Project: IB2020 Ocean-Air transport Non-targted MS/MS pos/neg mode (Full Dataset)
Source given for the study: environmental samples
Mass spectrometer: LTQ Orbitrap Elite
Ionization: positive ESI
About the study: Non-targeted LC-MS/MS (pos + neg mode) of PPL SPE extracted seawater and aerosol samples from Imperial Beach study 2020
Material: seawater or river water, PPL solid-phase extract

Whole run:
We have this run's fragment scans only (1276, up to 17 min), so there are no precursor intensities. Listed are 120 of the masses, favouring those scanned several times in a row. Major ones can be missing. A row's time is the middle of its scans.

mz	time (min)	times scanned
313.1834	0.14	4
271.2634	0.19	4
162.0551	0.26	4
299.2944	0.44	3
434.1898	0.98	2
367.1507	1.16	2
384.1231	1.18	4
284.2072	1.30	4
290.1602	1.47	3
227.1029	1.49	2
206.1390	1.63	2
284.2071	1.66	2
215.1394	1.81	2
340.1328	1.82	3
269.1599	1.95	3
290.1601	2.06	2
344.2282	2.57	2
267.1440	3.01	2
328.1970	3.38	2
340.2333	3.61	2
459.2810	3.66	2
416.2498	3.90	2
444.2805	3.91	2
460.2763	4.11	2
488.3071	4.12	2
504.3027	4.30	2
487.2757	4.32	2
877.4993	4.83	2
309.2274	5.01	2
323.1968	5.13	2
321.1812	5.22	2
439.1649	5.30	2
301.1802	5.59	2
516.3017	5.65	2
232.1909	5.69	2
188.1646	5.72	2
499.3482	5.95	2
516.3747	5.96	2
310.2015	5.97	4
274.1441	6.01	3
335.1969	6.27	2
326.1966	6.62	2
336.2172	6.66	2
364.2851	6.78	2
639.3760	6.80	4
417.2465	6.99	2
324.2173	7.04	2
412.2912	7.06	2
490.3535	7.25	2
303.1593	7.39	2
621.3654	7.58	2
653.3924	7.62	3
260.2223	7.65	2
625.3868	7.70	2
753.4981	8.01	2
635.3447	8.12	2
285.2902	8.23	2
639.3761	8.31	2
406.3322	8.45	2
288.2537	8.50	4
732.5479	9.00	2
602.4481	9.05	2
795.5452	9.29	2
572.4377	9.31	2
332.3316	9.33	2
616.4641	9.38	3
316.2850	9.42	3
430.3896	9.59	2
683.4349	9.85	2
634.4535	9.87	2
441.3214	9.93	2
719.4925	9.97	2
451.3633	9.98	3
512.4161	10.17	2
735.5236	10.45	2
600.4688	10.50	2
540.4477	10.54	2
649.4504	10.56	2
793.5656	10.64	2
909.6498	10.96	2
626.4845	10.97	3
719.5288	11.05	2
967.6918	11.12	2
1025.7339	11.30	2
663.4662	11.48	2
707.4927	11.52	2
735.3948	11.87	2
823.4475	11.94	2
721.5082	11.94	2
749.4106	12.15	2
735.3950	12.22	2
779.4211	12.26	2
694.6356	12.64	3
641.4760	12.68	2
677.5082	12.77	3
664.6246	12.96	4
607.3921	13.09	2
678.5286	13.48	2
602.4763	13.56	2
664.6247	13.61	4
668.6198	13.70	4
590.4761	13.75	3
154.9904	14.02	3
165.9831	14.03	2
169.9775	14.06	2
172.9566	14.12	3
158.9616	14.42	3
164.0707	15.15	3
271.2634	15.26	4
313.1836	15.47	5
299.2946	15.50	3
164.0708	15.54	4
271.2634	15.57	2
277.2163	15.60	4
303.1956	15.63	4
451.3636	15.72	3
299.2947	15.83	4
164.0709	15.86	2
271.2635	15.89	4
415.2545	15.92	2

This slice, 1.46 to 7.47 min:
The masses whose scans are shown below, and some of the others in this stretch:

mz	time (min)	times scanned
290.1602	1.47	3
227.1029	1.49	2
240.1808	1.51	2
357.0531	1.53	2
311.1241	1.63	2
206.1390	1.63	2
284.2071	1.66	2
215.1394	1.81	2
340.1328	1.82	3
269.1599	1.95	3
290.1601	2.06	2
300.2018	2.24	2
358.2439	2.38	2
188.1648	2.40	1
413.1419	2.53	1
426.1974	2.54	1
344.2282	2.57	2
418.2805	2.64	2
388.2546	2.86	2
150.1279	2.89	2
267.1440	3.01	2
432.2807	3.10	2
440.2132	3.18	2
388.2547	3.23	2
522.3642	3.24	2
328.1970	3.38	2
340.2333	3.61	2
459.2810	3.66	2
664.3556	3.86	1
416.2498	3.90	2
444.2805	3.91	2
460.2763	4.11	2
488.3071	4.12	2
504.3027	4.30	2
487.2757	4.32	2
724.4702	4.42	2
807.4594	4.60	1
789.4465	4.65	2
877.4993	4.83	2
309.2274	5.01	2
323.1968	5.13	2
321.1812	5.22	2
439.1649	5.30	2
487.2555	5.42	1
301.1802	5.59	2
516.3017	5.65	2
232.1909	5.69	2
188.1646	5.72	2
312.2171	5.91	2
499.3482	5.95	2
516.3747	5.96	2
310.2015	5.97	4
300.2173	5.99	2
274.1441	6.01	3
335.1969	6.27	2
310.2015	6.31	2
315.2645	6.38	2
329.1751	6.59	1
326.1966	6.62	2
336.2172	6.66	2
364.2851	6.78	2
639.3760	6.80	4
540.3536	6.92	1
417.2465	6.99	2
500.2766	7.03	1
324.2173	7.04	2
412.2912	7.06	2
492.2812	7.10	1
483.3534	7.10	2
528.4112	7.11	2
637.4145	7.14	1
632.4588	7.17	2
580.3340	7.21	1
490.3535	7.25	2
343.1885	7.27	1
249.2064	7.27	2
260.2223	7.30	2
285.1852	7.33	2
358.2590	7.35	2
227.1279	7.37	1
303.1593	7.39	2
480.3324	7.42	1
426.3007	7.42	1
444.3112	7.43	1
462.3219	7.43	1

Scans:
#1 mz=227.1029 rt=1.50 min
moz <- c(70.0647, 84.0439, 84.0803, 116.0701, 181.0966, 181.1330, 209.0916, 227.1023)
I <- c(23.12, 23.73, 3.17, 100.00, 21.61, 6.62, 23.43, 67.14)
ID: Level 2: PyroGlu-Pro | C10H14N2O4 | [M+H]+ | O=C1CCC(C(=O)N2CCCC2C(=O)O)N1 No standard was run, so an isomer is possible. Class: Organic acids and derivatives / Carboxylic acids and derivatives.
Assigned peaks:
  m/z 70.0647 C4H8N+ pyrrolinium (proline/pyrrolidine immonium)
  m/z 84.0439 C4H6NO+ (*C1CCC(=O)N1)
  m/z 84.0803 C5H10N+
  m/z 116.0701 C5H10NO2+
  m/z 181.0966 C9H13N2O2+ (loss of CH2O2)
  m/z 209.0916 C10H13N2O3+ (loss of H2O)
  m/z 227.1023 C10H15N2O4+ precursor

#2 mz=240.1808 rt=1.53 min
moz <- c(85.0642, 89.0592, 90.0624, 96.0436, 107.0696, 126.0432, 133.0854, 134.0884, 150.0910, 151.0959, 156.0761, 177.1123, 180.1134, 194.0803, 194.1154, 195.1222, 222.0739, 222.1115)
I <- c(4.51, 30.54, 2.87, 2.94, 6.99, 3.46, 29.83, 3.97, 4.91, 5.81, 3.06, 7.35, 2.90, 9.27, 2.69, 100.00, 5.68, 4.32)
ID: Likely formula C10H22O5 ([M+NH4]+, ion C10H26NO5+). (p = 0.91). Class: Organooxygen compounds.
Assigned peaks:
  m/z 85.0642 C5H9O+
  m/z 89.0592 C4H9O2+
  m/z 107.0696 C4H11O3+
  m/z 151.0959 C6H15O4+ (loss of C4H11NO)
  m/z 177.1123 C8H17O4+
  m/z 195.1222 C8H19O5+ (loss of C2H7N)
Possible structures for C10H22O5 [M+NH4]+ (probability):
  0.43 3,6,9,12-Tetraoxatetradecan-1-ol, CCOCCOCCOCCOCCO
  0.57 not listed

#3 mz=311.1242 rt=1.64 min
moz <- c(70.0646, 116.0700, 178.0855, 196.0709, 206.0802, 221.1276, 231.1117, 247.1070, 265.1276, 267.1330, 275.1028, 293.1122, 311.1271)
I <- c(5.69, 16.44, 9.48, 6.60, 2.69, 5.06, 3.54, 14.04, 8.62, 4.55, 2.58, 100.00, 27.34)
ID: Likely formula C14H18N2O6 ([M+H]+, ion C14H19N2O6+). (p = 0.94).
Assigned peaks:
  m/z 70.0646 C4H8N+
  m/z 116.0700 C5H10NO2+
  m/z 178.0855 C10H12NO2+
  m/z 221.1276 C12H17N2O2+ (loss of C2H2O4)
  m/z 247.1070 C13H15N2O3+ (loss of CH2O2 + H2O)
  m/z 267.1330 C13H19N2O4+ (loss of CO2)
  m/z 293.1122 C14H17N2O5+ (loss of H2O)

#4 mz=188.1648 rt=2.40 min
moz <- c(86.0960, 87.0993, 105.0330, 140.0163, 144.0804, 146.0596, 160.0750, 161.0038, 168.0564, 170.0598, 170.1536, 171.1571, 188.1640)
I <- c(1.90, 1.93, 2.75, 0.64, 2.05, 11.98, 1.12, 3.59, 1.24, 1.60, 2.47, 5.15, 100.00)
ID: Likely formula C10H21NO2 ([M+H]+, ion C10H22NO2+).

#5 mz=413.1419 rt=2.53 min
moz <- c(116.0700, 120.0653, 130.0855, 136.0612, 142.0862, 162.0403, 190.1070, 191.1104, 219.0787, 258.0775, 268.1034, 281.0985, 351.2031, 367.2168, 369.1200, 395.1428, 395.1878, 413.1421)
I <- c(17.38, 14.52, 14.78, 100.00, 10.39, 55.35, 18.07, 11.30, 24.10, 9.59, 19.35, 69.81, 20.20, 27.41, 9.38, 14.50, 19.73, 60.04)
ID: Tentatively N6-Threonylcarbamoyladenosine, CC(O)C(NC(=O)Nc1ncnc2c1ncn2C1OC(CO)C(O)C1O)C(=O)O or a related isomer (C15H20N6O8, [M+H]+). (p = 0.65). Class: Purine nucleosides.
Assigned peaks:
  m/z 116.0700 C5H10NO2+
  m/z 120.0653 C4H10NO3+
  m/z 130.0855 C6H12NO2+
  m/z 136.0612 C5H6N5+
  m/z 142.0862 C7H12NO2+
  m/z 162.0403 C6H4N5O+
  m/z 190.1070 C8H16NO4+
  m/z 219.0787 C14H9N3+•
  m/z 268.1034 C10H14N5O4+
  m/z 281.0985 C10H13N6O4+
  m/z 413.1421 C15H21N6O8+ precursor
Possible structures for C15H20N6O8 [M+H]+ (probability):
  0.43 N6-Threonylcarbamoyladenosine, CC(O)C(NC(=O)Nc1ncnc2c1ncn2C1OC(CO)C(O)C1O)C(=O)O
  0.11 CC(O)C(NC(=O)Nc1ncnc2c1ncn2C1(O)COC(CO)C1O)C(=O)O
  0.11 CC(O)C(NC(=O)Nc1ncnc2c1ncn2C1(CO)OCC(O)C1O)C(=O)O
  0.04 CC(O)C(N)C(=O)OC(=O)Nc1ncnc2c1ncn2C1OC(CO)C(O)C1O
  0.31 not listed

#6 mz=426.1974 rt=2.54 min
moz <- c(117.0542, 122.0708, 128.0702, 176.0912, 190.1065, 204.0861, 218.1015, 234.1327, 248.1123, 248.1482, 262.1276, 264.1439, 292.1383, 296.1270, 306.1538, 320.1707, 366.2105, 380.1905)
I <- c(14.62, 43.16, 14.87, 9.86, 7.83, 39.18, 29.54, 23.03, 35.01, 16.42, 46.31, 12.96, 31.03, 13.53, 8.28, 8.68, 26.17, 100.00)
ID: Likely formula C17H31NO11 ([M+H]+, ion C17H32NO11+). (p = 0.84).
Assigned peaks:
  m/z 117.0542 C5H9O3+
  m/z 128.0702 C6H10NO2+
  m/z 176.0912 C7H14NO4+
  m/z 190.1065 C8H16NO4+
  m/z 204.0861 C8H14NO5+
  m/z 218.1015 C9H16NO5+
  m/z 234.1327 C10H20NO5+
  m/z 248.1123 C10H18NO6+
  m/z 248.1482 C11H22NO5+
  m/z 262.1276 C11H20NO6+
  m/z 264.1439 C11H22NO6+
  m/z 292.1383 C12H22NO7+
  m/z 306.1538 C13H24NO7+
  m/z 380.1905 C16H30NO9+ (loss of CH2O2)

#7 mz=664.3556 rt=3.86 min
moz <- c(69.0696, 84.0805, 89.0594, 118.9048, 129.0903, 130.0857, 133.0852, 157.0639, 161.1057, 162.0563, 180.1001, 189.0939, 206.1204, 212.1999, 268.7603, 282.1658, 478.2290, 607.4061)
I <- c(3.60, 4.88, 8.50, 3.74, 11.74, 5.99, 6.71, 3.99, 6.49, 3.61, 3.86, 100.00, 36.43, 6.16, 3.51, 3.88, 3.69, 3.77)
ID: By mass alone: 133.0852 C6H13O3+, 130.0857 C6H12NO2+, 129.0903 C7H13O2+, 89.0594 C4H9O2+. No confident formula. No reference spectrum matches.

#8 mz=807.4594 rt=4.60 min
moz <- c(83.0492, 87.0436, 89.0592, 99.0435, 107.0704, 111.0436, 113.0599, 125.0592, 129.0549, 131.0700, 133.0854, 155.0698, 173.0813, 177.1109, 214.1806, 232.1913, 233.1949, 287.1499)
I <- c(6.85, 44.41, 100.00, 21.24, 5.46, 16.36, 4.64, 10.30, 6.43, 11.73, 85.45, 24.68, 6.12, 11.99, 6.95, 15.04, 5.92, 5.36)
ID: By mass alone: 173.0813 C9H9N4+, 155.0698 C8H11O3+, 133.0854 C6H13O3+, 131.0700 C6H11O3+, 125.0592 C7H9O2+, 111.0436 C6H7O2+, 107.0704 C4H11O3+, 99.0435 C5H7O2+, 89.0592 C4H9O2+, 87.0436 C4H7O2+, 83.0492 C5H7O+. Often a marker: 133.0854 (polyethylene glycol unit), 89.0592 (polyethylene glycol unit); isomers are possible. No confident formula. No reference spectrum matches.

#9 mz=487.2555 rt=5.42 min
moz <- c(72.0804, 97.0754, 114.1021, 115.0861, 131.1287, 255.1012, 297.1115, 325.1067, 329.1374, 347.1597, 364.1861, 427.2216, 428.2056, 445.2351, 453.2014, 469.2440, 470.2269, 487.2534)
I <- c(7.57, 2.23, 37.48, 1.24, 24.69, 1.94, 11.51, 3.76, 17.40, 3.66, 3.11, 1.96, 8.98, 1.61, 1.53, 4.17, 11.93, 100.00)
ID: Likely formula C25H34N4O6 ([M+H]+, ion C25H35N4O6+). (p = 0.86).
Assigned peaks:
  m/z 72.0804 C4H10N+
  m/z 97.0754 C5H9N2+
  m/z 114.1021 C5H12N3+
  m/z 131.1287 C5H15N4+
  m/z 255.1012 C16H15O3+
  m/z 297.1115 C18H17O4+
  m/z 325.1067 C19H17O5+
  m/z 329.1374 C19H21O5+
  m/z 347.1597 C18H23N2O5+
  m/z 364.1861 C18H26N3O5+
  m/z 427.2216 C24H31N2O5+ (loss of CH4N2O)
  m/z 428.2056 C24H30NO6+ (loss of CH5N3)
  m/z 469.2440 C25H33N4O5+ (loss of H2O)
  m/z 470.2269 C25H32N3O6+ (loss of NH3)
  m/z 487.2534 C25H35N4O6+ precursor

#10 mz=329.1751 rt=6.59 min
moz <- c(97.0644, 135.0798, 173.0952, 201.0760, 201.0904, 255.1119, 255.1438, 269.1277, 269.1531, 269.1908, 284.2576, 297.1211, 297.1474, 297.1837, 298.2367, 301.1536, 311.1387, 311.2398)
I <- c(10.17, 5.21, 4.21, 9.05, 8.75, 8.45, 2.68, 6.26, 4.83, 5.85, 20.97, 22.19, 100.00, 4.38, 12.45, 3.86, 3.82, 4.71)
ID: Likely formula C20H24O4 ([M+H]+, ion C20H25O4+). (p = 0.79).
Assigned peaks:
  m/z 97.0644 C6H9O+
  m/z 135.0798 C9H11O+
  m/z 173.0952 C12H13O+
  m/z 201.0904 C13H13O2+
  m/z 269.1531 C18H21O2+ (loss of C2H4O2)
  m/z 297.1474 C19H21O3+ (loss of CH4O)

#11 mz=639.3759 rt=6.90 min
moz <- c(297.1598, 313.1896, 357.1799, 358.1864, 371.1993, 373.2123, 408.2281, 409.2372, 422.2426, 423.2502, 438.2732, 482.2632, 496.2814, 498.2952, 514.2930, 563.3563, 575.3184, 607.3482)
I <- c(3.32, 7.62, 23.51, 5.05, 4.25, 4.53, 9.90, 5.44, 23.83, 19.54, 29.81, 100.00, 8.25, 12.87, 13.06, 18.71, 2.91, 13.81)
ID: Ion formula probably C35H51N4O7+. This ion alone may not settle the call. (p = 0.63).
Assigned peaks:
  m/z 313.1896 C19H25N2O2+
  m/z 357.1799 C20H25N2O4+
  m/z 371.1993 C26H27O2+
  m/z 409.2372 C26H33O4+
  m/z 422.2426 C25H32N3O3+
  m/z 438.2732 C26H36N3O3+
  m/z 482.2632 C27H36N3O5+
  m/z 496.2814 C33H38NO3+
  m/z 498.2952 C28H40N3O5+
  m/z 514.2930 C33H40NO4+
  m/z 563.3563 C33H47N4O4+ (loss of C2H4O3)
  m/z 607.3482 C34H47N4O6+ (loss of CH4O)

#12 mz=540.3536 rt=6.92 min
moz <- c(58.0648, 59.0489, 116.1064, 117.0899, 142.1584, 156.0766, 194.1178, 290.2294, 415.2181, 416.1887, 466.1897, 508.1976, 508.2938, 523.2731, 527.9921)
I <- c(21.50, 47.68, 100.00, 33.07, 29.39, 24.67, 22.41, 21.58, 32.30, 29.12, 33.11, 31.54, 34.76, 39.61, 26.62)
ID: Ion formula probably C29H50NO8+. (p = 0.73).
Assigned peaks:
  m/z 58.0648 C3H8N+
  m/z 59.0489 C3H7O+
  m/z 116.1064 C6H14NO+
  m/z 117.0899 C6H13O2+
  m/z 142.1584 C9H20N+
  m/z 194.1178 C11H16NO2+
  m/z 415.2181 C20H33NO8+•
Possible structures for C29H49NO8 [M+H]+ (probability):
  0.34 Erythralosamine, CCC1OC(=O)C(C)C(O)C(C)C(OC2OC(C)CC(N(C)C)C2O)C2(C)CC(C)C3(OC1(C)C=C3C)O2
  0.66 not listed

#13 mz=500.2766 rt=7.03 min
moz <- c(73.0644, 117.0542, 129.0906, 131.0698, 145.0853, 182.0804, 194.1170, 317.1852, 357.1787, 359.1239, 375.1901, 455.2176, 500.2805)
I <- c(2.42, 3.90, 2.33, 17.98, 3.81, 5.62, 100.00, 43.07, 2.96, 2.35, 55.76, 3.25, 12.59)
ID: Ion formula probably C27H38N3O6+. (p = 0.51).
Assigned peaks:
  m/z 131.0698 C6H11O3+
  m/z 182.0804 C9H12NO3+
  m/z 194.1170 C11H16NO2+
  m/z 317.1852 C18H25N2O3+
  m/z 375.1901 C20H27N2O5+

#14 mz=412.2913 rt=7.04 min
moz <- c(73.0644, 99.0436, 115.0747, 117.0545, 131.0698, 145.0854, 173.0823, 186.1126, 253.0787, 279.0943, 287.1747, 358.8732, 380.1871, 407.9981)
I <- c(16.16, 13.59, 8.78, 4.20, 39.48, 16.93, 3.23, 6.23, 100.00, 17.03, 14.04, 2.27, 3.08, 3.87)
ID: Ion formula probably C19H42NO8+. This scan alone may not settle the call.

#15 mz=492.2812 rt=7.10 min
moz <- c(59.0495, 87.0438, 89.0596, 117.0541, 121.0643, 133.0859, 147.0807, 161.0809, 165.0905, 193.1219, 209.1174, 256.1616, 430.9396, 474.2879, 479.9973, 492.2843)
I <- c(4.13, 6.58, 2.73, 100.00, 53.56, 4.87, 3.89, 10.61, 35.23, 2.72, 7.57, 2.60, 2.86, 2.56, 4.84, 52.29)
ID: By mass alone: 165.0905 C10H13O2+, 121.0643 C8H9O+, 117.0541 C5H9O3+, 87.0438 C4H7O2+. No confident formula. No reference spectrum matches.

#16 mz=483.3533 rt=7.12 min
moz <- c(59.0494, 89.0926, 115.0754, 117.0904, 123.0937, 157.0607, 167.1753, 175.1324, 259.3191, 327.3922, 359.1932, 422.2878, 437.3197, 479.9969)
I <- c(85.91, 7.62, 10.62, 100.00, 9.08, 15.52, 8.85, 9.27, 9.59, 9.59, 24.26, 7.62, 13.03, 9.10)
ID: Tentatively PPG (8), CC(O)COC(C)COC(C)COC(C)COC(C)COC(C)COC(C)COC(C)CO or a related isomer (C24H50O9, [M+H]+). (p = 0.69). Class: Organooxygen compounds. This scan alone may not settle the call.
Assigned peaks:
  m/z 59.0494 C3H7O+
  m/z 115.0754 C6H11O2+
  m/z 117.0904 C6H13O2+
  m/z 175.1324 C9H19O3+
Possible structures for C24H50O9 [M+H]+ (probability):
  0.42 PPG (8), CC(O)COC(C)COC(C)COC(C)COC(C)COC(C)COC(C)COC(C)CO
  0.17 CC(O)COC(C)COC(C)COC(C)COCC(C)OCC(C)OCC(C)OCC(C)O
  0.41 not listed

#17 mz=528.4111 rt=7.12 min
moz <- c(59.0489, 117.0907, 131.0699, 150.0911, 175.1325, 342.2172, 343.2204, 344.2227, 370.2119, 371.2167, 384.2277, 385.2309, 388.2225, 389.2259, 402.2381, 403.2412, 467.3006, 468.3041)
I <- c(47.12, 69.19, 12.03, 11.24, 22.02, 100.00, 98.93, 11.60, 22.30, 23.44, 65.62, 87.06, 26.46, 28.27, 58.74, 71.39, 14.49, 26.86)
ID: Likely formula C26H54O9 ([M+NH4]+, ion C26H58NO9+). Some main peaks are unassigned, so the spectrum may be mixed.

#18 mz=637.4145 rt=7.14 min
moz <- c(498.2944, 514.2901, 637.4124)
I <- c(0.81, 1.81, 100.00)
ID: Ion formula probably C30H62NaO12+. This ion alone may not settle the call.

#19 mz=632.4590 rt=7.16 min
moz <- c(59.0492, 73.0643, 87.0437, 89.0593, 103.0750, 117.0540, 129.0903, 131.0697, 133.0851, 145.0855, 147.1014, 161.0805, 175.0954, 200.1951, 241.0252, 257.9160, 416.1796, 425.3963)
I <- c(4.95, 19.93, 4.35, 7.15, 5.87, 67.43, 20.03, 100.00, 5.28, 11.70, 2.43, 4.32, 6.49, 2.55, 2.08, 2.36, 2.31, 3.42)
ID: Ion formula probably C30H66NO12+. (p = 0.68).
Assigned peaks:
  m/z 59.0492 C3H7O+
  m/z 73.0643 C4H9O+
  m/z 87.0437 C4H7O2+
  m/z 89.0593 C4H9O2+
  m/z 103.0750 C5H11O2+
  m/z 117.0540 C5H9O3+
  m/z 129.0903 C7H13O2+
  m/z 131.0697 C6H11O3+
  m/z 133.0851 C6H13O3+
  m/z 145.0855 C7H13O3+
  m/z 161.0805 C7H13O4+
  m/z 175.0954 C8H15O4+

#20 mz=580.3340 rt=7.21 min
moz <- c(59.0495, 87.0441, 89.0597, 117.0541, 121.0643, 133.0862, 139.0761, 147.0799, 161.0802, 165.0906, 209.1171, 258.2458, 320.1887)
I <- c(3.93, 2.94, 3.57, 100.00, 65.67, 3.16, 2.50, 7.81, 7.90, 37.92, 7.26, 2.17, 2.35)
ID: [M+NH4]+ of C27H46O12; best candidate, uncertain: COC(=O)COCCOCCOCCOCCOCCOCCOCCOCCOCCOc1ccccc1. (p = 0.57). Class: Phenol ethers.
Assigned peaks:
  m/z 117.0541 C5H9O3+
  m/z 121.0643 C8H9O+
  m/z 147.0799 C10H11O+
  m/z 161.0802 C7H13O4+
  m/z 165.0906 C10H13O2+
  m/z 209.1171 C12H17O3+
Possible structures for C27H46O12 [M+NH4]+ (probability):
  0.57 COC(=O)COCCOCCOCCOCCOCCOCCOCCOCCOCCOc1ccccc1
  0.06 O=C(O)CCOCCOCCOCCOCCOCCOCCOCCOCCOCCOc1ccccc1
  0.37 not listed

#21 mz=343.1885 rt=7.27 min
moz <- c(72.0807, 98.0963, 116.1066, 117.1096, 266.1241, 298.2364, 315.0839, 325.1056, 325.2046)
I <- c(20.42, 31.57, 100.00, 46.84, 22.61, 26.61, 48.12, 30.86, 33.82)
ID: Ion formula probably C14H32O7P+. This scan alone may not settle the call.

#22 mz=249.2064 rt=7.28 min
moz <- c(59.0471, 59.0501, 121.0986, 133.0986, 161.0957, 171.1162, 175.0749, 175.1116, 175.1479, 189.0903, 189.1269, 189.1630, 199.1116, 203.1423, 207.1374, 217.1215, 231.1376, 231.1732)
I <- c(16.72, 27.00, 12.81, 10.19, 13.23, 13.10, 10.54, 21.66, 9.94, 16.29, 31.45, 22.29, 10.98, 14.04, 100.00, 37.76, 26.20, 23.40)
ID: Ion formula probably C13H29O4+. The call may need more than this one scan.

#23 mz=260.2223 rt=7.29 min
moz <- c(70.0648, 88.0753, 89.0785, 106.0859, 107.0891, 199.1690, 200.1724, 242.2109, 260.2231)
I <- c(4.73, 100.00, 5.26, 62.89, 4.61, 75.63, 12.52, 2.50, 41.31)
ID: Likely N,N-bis(2-hydroxyethyl)decanamide, CCCCCCCCCC(=O)N(CCO)CCO (C14H29NO3, [M+H]+). (p = 0.77). Class: Fatty Acyls.
Assigned peaks:
  m/z 70.0648 C4H8N+
  m/z 88.0753 C4H10NO+
  m/z 106.0859 C4H12NO2+ (*N(CCO)CCO)
  m/z 199.1690 C12H23O2+ (loss of C2H7NO)
  m/z 260.2231 C14H30NO3+ precursor
Possible structures for C14H29NO3 [M+H]+ (probability):
  0.77 N,N-bis(2-hydroxyethyl)decanamide, CCCCCCCCCC(=O)N(CCO)CCO
  0.23 not listed

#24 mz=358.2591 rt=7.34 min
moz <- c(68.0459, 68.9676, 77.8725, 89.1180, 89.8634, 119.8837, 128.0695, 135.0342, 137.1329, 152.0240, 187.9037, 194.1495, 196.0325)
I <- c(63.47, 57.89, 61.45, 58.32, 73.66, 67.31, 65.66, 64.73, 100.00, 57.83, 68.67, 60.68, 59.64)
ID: Composition C19H36NO5+; not identified further. This scan alone may not settle the call.

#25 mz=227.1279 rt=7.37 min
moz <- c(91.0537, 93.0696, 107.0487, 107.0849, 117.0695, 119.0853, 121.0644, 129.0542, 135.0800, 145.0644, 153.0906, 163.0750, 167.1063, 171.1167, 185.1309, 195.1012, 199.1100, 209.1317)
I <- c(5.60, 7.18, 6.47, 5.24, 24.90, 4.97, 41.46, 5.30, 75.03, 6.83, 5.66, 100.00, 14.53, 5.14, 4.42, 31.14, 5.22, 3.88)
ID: Likely formula C12H18O4 ([M+H]+, ion C12H19O4+). (p = 0.89).
Assigned peaks:
  m/z 91.0537 C7H7+
  m/z 93.0696 C7H9+
  m/z 107.0487 C7H7O+
  m/z 107.0849 C8H11+
  m/z 117.0695 C9H9+
  m/z 119.0853 C9H11+
  m/z 121.0644 C8H9O+
  m/z 129.0542 C6H9O3+ (loss of C6H10O)
  m/z 135.0800 C9H11O+ (loss of C3H8O3)
  m/z 145.0644 C10H9O+
  m/z 153.0906 C9H13O2+ (loss of C3H6O2)
  m/z 163.0750 C10H11O2+
  m/z 167.1063 C10H15O2+ (loss of C2H4O2)
  m/z 195.1012 C11H15O3+ (loss of CH4O)
Possible structures for C12H18O4 [M+H]+ (probability):
  0.12 dimethyl deca-2,4-dienedioate, COC(=O)C=CC=CCCCCC(=O)OC
  0.08 COC(=O)C1=COC(OC)C2C(C)CCC12
  0.80 not listed

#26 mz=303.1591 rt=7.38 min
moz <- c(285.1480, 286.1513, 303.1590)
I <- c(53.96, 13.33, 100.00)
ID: Likely formula C18H22O4 ([M+H]+, ion C18H23O4+). (p = 0.83).
Assigned peaks:
  m/z 285.1480 C18H21O3+ (loss of H2O)
  m/z 303.1590 C18H23O4+ precursor

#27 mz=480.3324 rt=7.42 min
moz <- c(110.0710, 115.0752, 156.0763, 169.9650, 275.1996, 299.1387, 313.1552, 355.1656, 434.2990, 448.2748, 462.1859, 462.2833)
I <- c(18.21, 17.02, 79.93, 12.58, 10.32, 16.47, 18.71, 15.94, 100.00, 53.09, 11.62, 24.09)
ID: Composition C27H46NO6+; not identified further. This scan alone may not settle the call.

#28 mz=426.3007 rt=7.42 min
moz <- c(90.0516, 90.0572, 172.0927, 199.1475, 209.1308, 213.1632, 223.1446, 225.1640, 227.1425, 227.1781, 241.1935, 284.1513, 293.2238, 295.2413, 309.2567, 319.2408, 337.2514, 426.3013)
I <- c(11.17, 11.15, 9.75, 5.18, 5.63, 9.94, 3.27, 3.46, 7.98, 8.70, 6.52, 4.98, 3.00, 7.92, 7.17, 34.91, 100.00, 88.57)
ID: Formula candidates: C27H40NO3+, score 0.74. If right, neutral C27H39NO3, [M+H]+. If C27H40NO3+: assigned ions: 337.2514 C24H33O+, 319.2408 C24H31+, 309.2567 C23H33+, 295.2413 C22H31+, 241.1935 C18H25+, 227.1781 C17H23+, 227.1425 C16H19O+, 213.1632 C16H21+, 209.1308 C16H17+, 199.1475 C15H19+. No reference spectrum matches.

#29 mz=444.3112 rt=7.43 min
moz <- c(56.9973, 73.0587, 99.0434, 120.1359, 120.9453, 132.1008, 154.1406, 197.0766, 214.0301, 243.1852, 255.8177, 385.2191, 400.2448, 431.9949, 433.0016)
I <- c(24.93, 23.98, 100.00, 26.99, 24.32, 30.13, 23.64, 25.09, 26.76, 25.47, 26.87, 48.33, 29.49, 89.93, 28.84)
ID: Ion formula probably C27H42NO4+.

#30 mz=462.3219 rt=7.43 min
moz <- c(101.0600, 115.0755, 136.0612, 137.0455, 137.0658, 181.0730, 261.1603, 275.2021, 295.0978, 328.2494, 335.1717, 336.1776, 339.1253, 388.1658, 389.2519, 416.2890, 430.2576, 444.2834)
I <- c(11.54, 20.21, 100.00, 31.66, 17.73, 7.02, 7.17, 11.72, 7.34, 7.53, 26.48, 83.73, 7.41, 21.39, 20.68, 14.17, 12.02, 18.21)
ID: Ion formula probably C27H44NO5+.

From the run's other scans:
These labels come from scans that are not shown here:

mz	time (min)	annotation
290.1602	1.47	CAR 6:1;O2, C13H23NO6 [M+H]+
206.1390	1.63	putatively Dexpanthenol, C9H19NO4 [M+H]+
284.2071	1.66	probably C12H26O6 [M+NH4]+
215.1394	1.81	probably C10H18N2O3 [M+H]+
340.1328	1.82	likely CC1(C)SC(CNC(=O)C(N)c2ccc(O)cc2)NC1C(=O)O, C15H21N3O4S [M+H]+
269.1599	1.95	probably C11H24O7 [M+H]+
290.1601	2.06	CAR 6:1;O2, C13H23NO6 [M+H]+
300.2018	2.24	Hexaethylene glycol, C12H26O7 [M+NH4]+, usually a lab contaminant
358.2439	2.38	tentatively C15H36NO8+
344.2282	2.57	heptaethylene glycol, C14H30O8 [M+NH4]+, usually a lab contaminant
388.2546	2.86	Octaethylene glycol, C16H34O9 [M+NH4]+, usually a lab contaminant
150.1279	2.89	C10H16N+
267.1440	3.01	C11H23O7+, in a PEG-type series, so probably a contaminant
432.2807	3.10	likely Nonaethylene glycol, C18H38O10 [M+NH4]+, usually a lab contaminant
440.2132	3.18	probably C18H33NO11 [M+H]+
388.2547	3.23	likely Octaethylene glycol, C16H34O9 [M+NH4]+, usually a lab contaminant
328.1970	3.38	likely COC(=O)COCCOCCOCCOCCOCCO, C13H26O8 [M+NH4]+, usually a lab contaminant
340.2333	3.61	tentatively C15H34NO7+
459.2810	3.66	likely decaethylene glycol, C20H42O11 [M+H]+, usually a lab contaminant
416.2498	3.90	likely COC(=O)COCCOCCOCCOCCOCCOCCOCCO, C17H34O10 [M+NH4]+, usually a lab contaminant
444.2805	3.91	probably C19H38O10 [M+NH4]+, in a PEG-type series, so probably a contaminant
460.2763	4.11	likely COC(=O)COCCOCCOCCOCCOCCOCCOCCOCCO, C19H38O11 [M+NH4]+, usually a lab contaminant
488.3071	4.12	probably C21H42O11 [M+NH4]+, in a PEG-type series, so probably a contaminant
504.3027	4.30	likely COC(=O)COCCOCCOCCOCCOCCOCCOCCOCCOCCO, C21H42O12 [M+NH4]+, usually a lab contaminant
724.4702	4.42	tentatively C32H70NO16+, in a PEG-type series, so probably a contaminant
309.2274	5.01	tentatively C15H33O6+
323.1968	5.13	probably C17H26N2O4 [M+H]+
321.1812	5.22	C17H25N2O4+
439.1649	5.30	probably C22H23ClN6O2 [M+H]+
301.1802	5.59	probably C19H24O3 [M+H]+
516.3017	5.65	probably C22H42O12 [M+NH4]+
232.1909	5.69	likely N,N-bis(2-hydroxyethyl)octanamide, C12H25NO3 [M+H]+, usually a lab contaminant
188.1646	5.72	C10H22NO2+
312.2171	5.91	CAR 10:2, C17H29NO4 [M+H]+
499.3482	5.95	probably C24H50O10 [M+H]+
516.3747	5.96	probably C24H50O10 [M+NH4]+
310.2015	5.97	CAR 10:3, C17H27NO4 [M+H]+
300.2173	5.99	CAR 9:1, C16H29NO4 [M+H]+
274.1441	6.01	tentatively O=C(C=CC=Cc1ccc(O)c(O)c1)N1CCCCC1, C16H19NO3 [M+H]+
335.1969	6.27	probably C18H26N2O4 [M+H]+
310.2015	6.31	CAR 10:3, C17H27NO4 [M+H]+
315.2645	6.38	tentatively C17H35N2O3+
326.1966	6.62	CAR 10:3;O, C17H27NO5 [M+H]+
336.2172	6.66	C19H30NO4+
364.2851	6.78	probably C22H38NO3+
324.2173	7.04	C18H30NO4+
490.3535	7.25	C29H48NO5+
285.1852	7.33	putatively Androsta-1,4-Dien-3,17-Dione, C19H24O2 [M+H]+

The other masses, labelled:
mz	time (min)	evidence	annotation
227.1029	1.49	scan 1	putatively PyroGlu-Pro, C10H14N2O4 [M+H]+
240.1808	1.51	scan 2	probably C10H22O5 [M+NH4]+
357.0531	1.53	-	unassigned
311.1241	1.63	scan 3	probably C14H18N2O6 [M+H]+
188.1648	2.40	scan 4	probably C10H21NO2 [M+H]+
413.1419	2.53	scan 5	tentatively N6-Threonylcarbamoyladenosine or an isomer, C15H20N6O8 [M+H]+
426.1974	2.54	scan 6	probably C17H31NO11 [M+H]+
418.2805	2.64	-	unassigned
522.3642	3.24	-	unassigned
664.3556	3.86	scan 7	unassigned
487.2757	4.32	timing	probably [M+H]+ of the molecule that gives 504.3027 (likely COC(=O)COCCOCCOCCOCCOCCOCCOCCOCCOCCO), usually a lab contaminant
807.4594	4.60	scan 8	unassigned
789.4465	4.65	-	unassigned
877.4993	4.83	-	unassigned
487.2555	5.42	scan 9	probably C25H34N4O6 [M+H]+
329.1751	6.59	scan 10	probably C20H24O4 [M+H]+
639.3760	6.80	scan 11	tentatively C35H51N4O7+
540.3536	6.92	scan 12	tentatively C29H50NO8+
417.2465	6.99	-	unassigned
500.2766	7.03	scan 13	tentatively C27H38N3O6+
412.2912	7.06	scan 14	tentatively C19H42NO8+
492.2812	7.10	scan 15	unassigned
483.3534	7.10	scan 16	tentatively PPG (8) or an isomer, C24H50O9 [M+H]+, usually a lab contaminant
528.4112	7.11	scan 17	probably C26H54O9 [M+NH4]+ (the spectrum may be mixed)
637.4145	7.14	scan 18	tentatively C30H62NaO12+
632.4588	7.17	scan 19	tentatively C30H66NO12+
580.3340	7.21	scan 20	tentatively COC(=O)COCCOCCOCCOCCOCCOCCOCCOCCOCCOc1ccccc1, C27H46O12 [M+NH4]+, usually a lab contaminant
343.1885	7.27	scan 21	tentatively C14H32O7P+
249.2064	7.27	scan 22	tentatively C13H29O4+
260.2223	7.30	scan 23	likely N,N-bis(2-hydroxyethyl)decanamide, C14H29NO3 [M+H]+, usually a lab contaminant
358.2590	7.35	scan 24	probably C19H36NO5+
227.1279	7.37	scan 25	probably C12H18O4 [M+H]+
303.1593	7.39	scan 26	probably C18H22O4 [M+H]+
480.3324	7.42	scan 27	probably C27H46NO6+
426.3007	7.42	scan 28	unassigned
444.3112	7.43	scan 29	tentatively C27H42NO4+
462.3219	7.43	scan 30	tentatively C27H44NO5+

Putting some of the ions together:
- At 4.30 min, 2 masses probably come from one molecule, likely COC(=O)COCCOCCOCCOCCOCCOCCOCCOCCOCCO (C21H42O12), usually a lab contaminant: 504.3027 [M+NH4]+ and 487.2757 [M+H]+.